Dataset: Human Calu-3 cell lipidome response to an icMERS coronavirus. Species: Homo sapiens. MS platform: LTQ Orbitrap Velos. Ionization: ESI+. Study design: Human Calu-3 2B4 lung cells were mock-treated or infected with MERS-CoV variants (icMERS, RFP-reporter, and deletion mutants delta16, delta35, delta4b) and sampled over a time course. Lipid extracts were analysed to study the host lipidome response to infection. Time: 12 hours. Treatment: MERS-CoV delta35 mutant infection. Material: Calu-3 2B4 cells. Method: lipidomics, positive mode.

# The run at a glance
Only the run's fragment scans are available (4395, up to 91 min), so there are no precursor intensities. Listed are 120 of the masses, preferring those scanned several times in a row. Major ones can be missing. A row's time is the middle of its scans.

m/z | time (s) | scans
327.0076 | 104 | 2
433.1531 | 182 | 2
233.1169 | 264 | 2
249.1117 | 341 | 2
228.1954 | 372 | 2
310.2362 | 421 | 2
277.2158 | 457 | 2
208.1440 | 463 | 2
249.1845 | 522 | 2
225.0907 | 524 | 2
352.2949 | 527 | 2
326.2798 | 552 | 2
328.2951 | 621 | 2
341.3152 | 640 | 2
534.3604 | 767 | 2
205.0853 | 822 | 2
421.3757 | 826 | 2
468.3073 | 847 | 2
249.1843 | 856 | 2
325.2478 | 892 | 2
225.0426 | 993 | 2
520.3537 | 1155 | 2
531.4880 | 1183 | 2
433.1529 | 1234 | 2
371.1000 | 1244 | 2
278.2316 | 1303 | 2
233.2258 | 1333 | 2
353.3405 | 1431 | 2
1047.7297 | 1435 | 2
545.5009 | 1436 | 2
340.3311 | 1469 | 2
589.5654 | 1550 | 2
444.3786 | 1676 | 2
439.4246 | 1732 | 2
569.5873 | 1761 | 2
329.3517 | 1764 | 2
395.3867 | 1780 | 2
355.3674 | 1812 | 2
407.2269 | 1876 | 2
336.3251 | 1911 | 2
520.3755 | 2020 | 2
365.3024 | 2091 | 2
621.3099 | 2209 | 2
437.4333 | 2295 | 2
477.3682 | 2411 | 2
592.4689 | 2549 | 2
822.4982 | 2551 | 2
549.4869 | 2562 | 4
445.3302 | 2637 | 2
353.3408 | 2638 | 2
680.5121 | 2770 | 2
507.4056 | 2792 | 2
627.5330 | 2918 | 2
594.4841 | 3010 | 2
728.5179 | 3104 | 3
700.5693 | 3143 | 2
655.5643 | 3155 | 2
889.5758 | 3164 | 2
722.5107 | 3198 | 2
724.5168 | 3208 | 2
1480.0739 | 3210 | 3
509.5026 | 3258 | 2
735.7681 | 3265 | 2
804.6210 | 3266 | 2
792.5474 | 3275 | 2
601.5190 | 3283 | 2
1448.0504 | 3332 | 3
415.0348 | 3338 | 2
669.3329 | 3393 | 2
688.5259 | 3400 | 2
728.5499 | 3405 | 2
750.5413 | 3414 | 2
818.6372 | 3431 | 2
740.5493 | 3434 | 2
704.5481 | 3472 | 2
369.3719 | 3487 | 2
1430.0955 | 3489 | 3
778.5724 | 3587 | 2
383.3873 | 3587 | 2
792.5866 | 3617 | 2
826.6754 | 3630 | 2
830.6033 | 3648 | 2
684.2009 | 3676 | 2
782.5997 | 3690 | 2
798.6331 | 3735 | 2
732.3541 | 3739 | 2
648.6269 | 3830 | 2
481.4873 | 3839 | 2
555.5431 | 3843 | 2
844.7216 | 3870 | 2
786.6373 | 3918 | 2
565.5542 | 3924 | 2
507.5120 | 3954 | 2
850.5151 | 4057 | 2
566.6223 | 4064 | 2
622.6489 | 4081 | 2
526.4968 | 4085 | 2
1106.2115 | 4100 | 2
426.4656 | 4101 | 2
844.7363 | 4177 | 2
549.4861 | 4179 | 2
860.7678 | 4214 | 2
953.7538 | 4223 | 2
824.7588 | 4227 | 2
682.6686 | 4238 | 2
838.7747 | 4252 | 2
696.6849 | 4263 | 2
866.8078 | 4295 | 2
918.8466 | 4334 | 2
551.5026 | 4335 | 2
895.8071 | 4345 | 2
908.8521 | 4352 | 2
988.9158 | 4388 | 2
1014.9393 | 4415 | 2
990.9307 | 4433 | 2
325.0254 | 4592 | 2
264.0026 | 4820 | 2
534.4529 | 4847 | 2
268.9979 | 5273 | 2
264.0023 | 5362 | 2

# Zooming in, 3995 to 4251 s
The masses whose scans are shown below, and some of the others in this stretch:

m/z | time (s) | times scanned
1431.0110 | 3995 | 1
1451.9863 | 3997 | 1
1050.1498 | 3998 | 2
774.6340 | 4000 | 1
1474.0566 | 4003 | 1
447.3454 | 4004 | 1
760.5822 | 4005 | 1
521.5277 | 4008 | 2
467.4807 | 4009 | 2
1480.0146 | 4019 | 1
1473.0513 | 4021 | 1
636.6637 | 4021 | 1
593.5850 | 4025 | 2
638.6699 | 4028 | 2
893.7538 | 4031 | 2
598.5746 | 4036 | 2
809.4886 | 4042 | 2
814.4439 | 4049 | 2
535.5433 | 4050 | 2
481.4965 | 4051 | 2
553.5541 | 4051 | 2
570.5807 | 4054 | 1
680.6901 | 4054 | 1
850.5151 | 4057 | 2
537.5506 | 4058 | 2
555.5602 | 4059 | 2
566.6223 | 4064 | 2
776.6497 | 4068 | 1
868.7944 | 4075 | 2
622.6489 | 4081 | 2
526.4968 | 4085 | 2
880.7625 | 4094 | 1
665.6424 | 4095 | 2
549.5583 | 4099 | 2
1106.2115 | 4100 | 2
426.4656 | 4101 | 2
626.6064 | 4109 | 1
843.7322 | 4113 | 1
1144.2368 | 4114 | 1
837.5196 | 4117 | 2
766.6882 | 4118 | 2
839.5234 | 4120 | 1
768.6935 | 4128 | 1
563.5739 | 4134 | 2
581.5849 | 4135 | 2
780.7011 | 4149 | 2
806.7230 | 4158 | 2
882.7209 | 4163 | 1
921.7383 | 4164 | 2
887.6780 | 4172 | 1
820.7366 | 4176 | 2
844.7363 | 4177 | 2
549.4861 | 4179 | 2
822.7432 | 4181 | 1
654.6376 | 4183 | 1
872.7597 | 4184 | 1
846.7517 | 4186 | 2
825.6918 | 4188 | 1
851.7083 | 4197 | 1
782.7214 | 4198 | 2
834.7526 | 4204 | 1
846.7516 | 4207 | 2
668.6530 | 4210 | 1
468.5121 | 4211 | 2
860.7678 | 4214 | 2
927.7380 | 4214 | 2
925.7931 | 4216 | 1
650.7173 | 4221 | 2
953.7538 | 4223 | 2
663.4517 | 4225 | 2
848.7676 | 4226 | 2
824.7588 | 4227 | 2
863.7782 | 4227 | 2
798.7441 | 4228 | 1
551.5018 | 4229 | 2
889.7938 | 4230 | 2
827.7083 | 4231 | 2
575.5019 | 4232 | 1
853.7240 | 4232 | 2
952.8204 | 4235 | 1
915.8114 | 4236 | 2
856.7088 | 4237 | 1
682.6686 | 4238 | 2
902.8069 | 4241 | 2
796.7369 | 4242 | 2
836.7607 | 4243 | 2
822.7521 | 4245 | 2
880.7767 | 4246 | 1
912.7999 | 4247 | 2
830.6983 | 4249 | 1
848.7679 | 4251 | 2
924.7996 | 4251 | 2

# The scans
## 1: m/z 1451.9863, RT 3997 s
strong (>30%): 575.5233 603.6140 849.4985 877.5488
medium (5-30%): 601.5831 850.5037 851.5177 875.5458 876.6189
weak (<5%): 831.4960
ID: Tentative composition C79H146NaO17P2+. A better scan would help confirm this. Some main peaks are unassigned, so the spectrum may be mixed.

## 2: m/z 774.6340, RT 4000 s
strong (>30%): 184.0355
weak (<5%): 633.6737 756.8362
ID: Tentative composition C44H89NO7P+. A better scan would help confirm this.

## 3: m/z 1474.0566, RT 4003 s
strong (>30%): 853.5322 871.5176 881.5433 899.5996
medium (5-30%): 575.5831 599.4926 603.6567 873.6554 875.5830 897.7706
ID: Tentative composition C81H152NO17P2+. What was isolated is the M+1 isotope of that ion.

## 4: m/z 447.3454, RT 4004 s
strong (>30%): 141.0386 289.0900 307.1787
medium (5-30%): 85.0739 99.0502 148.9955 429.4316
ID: Tentative composition C28H47O4+. A better scan would help confirm this. Some main peaks are unassigned, so the spectrum may be mixed.

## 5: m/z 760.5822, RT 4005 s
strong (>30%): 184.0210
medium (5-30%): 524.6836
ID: Tentative composition C42H83NO8P+.

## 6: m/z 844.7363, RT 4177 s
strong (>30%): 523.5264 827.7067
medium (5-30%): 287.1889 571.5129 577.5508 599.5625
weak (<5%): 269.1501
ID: Tentative composition C53H98NO6+.

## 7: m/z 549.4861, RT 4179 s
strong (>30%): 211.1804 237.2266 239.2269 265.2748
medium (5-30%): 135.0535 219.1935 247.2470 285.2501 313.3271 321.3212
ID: The ion is C35H65O4+. A better scan would help confirm this.

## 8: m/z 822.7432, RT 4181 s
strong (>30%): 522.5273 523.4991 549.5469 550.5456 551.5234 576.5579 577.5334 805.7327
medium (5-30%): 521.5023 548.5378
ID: The ion is C51H98NO6+. What was isolated is the M+2 isotope of that ion.

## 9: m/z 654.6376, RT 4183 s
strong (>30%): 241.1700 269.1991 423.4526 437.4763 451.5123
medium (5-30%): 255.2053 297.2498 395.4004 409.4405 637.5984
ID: Tentative composition C41H84NO4+.

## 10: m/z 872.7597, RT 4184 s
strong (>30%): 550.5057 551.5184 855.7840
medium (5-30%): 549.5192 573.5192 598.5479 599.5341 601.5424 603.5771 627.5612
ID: Tentative composition C55H100NO6+. What was isolated is the M+2 isotope of that ion.

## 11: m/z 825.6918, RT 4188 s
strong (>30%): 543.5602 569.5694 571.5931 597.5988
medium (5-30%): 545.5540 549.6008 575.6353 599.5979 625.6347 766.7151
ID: Tentative composition C51H94NaO6+. A better scan would help confirm this.

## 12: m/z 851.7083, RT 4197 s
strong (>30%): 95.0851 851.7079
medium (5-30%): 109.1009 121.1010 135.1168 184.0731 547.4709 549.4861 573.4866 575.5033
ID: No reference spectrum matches. Formula: undetermined. Low-mass fragments fit 135.1168 C10H15+, 121.1010 C9H13+, 109.1009 C8H13+, 95.0851 C7H11+.

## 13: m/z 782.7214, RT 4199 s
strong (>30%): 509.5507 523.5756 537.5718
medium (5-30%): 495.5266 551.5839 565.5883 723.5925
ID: Tentative composition C48H96NO6+. A better scan would help confirm this.

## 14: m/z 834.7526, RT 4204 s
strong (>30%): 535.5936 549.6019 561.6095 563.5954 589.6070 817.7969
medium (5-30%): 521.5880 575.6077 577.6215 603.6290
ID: Tentative composition C52H100NO6+. A better scan would help confirm this.

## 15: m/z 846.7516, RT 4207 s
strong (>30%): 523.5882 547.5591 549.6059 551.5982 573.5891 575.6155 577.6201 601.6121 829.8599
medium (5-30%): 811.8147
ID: Tentative composition C53H100NO6+.

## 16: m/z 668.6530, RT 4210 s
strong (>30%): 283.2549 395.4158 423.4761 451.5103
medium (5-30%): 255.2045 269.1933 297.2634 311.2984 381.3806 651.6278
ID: The ion is C42H86NO4+. A better scan would help confirm this.

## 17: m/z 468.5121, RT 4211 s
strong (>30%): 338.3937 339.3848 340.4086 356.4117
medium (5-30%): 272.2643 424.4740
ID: The ion is C31H66NO+. A better scan would help confirm this.

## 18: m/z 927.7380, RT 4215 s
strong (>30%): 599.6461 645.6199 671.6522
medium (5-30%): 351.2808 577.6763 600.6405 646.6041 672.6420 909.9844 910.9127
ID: Tentative composition C59H100NaO6+.
Peak assignments: 645.6199: C43H81O3+; 671.6522: C42H87O5+; 672.6420: C45H84O3+•

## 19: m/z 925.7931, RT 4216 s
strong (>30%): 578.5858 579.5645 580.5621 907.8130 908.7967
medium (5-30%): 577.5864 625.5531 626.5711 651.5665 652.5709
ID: Tentative composition C58H105N2O6+. This ion alone may not settle the call.

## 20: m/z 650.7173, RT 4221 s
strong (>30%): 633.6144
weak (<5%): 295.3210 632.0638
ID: Likely inorganic or metal-containing ion. A better scan would help confirm this. (p = 0.78)

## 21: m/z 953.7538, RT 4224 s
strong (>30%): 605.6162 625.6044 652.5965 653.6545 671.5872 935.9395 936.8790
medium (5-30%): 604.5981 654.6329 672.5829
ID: The ion is C61H102NaO6+. A better scan would help confirm this.

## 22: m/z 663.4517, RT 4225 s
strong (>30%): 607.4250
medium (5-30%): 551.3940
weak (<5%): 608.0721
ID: [M+H]+ of C42H63O4P, probably Tris(2,4-di-tert-butylphenyl)phosphate, CC(C)(C)c1ccc(OP(=O)(Oc2ccc(C(C)(C)C)cc2C(C)(C)C)Oc2ccc(C(C)(C)C)cc2C(C)(C)C)c(C(C)(C)C)c1. A better scan would help confirm this. (p = 0.74).
Peak assignments: 607.4250: C39H60O3P+ loss of C3H4O
Candidates for C42H63O4P [M+H]+, with the chance of each: Tris(2,4-di-tert-butylphenyl)phosphate, CC(C)(C)c1ccc(OP(=O)(Oc2ccc(C(C)(C)C)cc2C(C)(C)C)Oc2ccc(C(C)(C)C)cc2C(C)(C)C)c(C(C)(C)C)c1: 0.74; tris(3,5-ditert-butylphenyl) phosphate, CC(C)(C)c1cc(OP(=O)(Oc2cc(C(C)(C)C)cc(C(C)(C)C)c2)Oc2cc(C(C)(C)C)cc(C(C)(C)C)c2)cc(C(C)(C)C)c1: 0.04; not listed: 0.22

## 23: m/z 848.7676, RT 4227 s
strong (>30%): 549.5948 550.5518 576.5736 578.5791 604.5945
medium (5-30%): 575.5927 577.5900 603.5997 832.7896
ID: Tentative composition C53H102NO6+.

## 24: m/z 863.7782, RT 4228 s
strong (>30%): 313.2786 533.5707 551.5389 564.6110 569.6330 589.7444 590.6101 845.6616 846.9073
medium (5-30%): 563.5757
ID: Tentative composition C53H103N2O6+. This ion alone may not settle the call.

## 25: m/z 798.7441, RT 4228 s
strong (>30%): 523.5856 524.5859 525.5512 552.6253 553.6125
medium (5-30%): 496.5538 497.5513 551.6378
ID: Tentative composition C49H98NO6+. What was isolated is the M+2 isotope of that ion.

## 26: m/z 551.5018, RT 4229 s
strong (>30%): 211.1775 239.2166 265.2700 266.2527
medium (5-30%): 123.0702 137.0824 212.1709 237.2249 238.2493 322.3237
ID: The ion is C35H67O4+. A better scan would help confirm this.

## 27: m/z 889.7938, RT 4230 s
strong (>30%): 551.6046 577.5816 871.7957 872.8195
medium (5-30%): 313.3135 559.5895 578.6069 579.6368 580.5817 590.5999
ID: The ion is C55H105N2O6+. This ion alone may not settle the call.

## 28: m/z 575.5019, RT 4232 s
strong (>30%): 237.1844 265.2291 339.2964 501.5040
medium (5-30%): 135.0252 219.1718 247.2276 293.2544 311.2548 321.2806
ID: Tentative composition C37H67O4+.

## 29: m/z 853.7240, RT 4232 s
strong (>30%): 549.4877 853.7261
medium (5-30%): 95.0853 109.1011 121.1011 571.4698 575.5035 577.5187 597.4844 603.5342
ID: Tentative composition C53H98NaO6+.
Peak assignments: 95.0853: C7H11+; 109.1011: C8H13+; 121.1011: C9H13+; 549.4877: C35H65O4+; 575.5035: C37H67O4+; 577.5187: C37H69O4+; 597.4844: C37H66NaO4+; 603.5342: C39H71O4+; 853.7261: precursor

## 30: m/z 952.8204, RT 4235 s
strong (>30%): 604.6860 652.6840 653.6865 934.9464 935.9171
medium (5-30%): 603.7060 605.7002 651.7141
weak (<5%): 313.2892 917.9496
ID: Tentative composition C61H108NO6+. What was isolated is the M+2 isotope of that ion.

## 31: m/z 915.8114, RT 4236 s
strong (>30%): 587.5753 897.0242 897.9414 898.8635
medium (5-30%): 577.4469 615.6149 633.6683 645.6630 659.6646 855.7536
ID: Tentative composition C57H107N2O6+. This ion alone may not settle the call.

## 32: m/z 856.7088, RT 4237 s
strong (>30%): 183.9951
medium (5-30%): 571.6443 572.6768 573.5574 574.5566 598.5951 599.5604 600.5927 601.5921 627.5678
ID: Tentative composition C50H99NO7P+. A better scan would help confirm this.

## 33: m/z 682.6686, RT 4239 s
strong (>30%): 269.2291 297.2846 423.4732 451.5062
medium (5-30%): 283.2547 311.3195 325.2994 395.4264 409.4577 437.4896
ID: Tentative composition C43H88NO4+. A better scan would help confirm this.

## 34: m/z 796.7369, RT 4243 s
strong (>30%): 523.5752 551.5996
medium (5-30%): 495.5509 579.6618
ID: The ion is C49H98NO6+. A better scan would help confirm this.

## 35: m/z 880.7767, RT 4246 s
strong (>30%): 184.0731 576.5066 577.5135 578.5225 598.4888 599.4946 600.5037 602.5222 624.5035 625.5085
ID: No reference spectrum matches. Formula: undetermined.

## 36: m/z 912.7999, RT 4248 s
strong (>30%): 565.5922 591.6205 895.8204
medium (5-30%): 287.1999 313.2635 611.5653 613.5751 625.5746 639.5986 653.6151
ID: The ion is C58H106NO6+. A better scan would help confirm this.

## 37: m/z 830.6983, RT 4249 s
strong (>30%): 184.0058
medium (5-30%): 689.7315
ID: Tentative composition C48H97NO7P+.

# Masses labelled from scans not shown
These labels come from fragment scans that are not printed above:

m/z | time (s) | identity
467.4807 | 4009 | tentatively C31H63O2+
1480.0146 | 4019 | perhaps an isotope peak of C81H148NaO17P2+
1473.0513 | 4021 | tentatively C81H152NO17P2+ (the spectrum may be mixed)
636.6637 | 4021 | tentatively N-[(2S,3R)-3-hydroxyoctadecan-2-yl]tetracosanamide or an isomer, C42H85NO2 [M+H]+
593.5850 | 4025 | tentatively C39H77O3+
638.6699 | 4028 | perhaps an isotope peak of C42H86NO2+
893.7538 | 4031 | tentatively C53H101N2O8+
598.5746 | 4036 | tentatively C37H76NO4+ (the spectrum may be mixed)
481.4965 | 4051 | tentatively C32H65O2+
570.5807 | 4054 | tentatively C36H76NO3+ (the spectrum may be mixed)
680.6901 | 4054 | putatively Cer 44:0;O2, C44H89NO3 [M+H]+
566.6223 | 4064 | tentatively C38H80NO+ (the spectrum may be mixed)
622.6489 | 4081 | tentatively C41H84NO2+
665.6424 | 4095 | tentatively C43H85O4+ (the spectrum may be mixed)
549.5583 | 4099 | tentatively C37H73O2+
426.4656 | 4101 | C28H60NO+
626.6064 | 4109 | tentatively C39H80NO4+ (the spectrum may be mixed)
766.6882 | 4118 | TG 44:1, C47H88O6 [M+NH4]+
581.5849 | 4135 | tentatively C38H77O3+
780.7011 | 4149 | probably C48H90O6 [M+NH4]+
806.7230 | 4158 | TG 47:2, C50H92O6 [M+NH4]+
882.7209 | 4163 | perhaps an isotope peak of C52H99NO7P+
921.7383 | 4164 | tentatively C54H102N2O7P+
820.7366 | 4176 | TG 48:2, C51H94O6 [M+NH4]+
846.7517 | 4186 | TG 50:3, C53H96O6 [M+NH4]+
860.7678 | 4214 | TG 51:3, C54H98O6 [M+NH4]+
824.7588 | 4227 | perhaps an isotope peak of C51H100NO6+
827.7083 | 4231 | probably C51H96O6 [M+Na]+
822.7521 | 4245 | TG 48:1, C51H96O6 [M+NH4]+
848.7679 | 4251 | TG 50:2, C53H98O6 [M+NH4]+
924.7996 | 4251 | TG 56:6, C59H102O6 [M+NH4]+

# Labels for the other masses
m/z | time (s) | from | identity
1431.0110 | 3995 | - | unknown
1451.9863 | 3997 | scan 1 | tentatively C79H146NaO17P2+ (the spectrum may be mixed)
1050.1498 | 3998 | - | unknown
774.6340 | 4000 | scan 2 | tentatively C44H89NO7P+
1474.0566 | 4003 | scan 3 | perhaps an isotope peak of C81H152NO17P2+
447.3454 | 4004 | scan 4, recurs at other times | tentatively C28H47O4+ (the spectrum may be mixed) (perhaps background, or a peak's tail)
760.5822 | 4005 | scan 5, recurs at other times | tentatively C42H83NO8P+ (perhaps background, or a peak's tail)
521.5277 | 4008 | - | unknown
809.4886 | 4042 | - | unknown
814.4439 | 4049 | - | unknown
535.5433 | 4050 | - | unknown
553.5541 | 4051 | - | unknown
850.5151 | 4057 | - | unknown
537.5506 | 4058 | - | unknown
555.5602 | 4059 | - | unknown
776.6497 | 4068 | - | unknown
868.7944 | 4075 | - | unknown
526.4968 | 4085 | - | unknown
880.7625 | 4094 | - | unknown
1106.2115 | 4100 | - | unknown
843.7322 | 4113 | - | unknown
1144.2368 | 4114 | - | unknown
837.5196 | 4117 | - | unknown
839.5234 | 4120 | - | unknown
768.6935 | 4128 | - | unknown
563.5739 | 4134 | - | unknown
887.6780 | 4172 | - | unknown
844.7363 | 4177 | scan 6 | tentatively C53H98NO6+
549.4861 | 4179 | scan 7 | probably C35H65O4+
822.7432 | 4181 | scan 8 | perhaps an isotope peak of C51H98NO6+
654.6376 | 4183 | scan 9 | tentatively C41H84NO4+
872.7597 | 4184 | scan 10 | perhaps an isotope peak of C55H100NO6+
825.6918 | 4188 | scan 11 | tentatively C51H94NaO6+
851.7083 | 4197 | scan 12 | unknown
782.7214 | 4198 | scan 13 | tentatively C48H96NO6+
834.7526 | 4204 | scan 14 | tentatively C52H100NO6+
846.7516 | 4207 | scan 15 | tentatively C53H100NO6+
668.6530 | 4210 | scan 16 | probably C42H86NO4+
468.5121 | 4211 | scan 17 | probably C31H66NO+
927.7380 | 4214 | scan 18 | tentatively C59H100NaO6+
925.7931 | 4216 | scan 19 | tentatively C58H105N2O6+
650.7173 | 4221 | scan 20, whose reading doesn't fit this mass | unknown
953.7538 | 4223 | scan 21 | probably C61H102NaO6+
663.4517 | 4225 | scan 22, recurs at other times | likely Tris(2,4-di-tert-butylphenyl)phosphate, C42H63O4P [M+H]+, usually a lab contaminant (perhaps background, or a peak's tail)
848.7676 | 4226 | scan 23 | tentatively C53H102NO6+
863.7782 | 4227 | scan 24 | tentatively C53H103N2O6+
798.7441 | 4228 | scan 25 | perhaps an isotope peak of C49H98NO6+
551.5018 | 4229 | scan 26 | probably C35H67O4+
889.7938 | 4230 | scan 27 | probably C55H105N2O6+
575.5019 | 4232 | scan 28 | tentatively C37H67O4+
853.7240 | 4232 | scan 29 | tentatively C53H98NaO6+
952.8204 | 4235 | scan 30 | perhaps an isotope peak of C61H108NO6+
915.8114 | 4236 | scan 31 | tentatively C57H107N2O6+
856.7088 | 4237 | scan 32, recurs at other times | tentatively C50H99NO7P+ (perhaps background, or a peak's tail)
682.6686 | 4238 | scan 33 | tentatively C43H88NO4+
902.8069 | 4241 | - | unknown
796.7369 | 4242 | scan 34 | probably C49H98NO6+
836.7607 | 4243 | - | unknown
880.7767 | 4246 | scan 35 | unknown
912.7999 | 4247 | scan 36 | probably C58H106NO6+
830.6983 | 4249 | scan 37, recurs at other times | tentatively C48H97NO7P+ (perhaps background, or a peak's tail)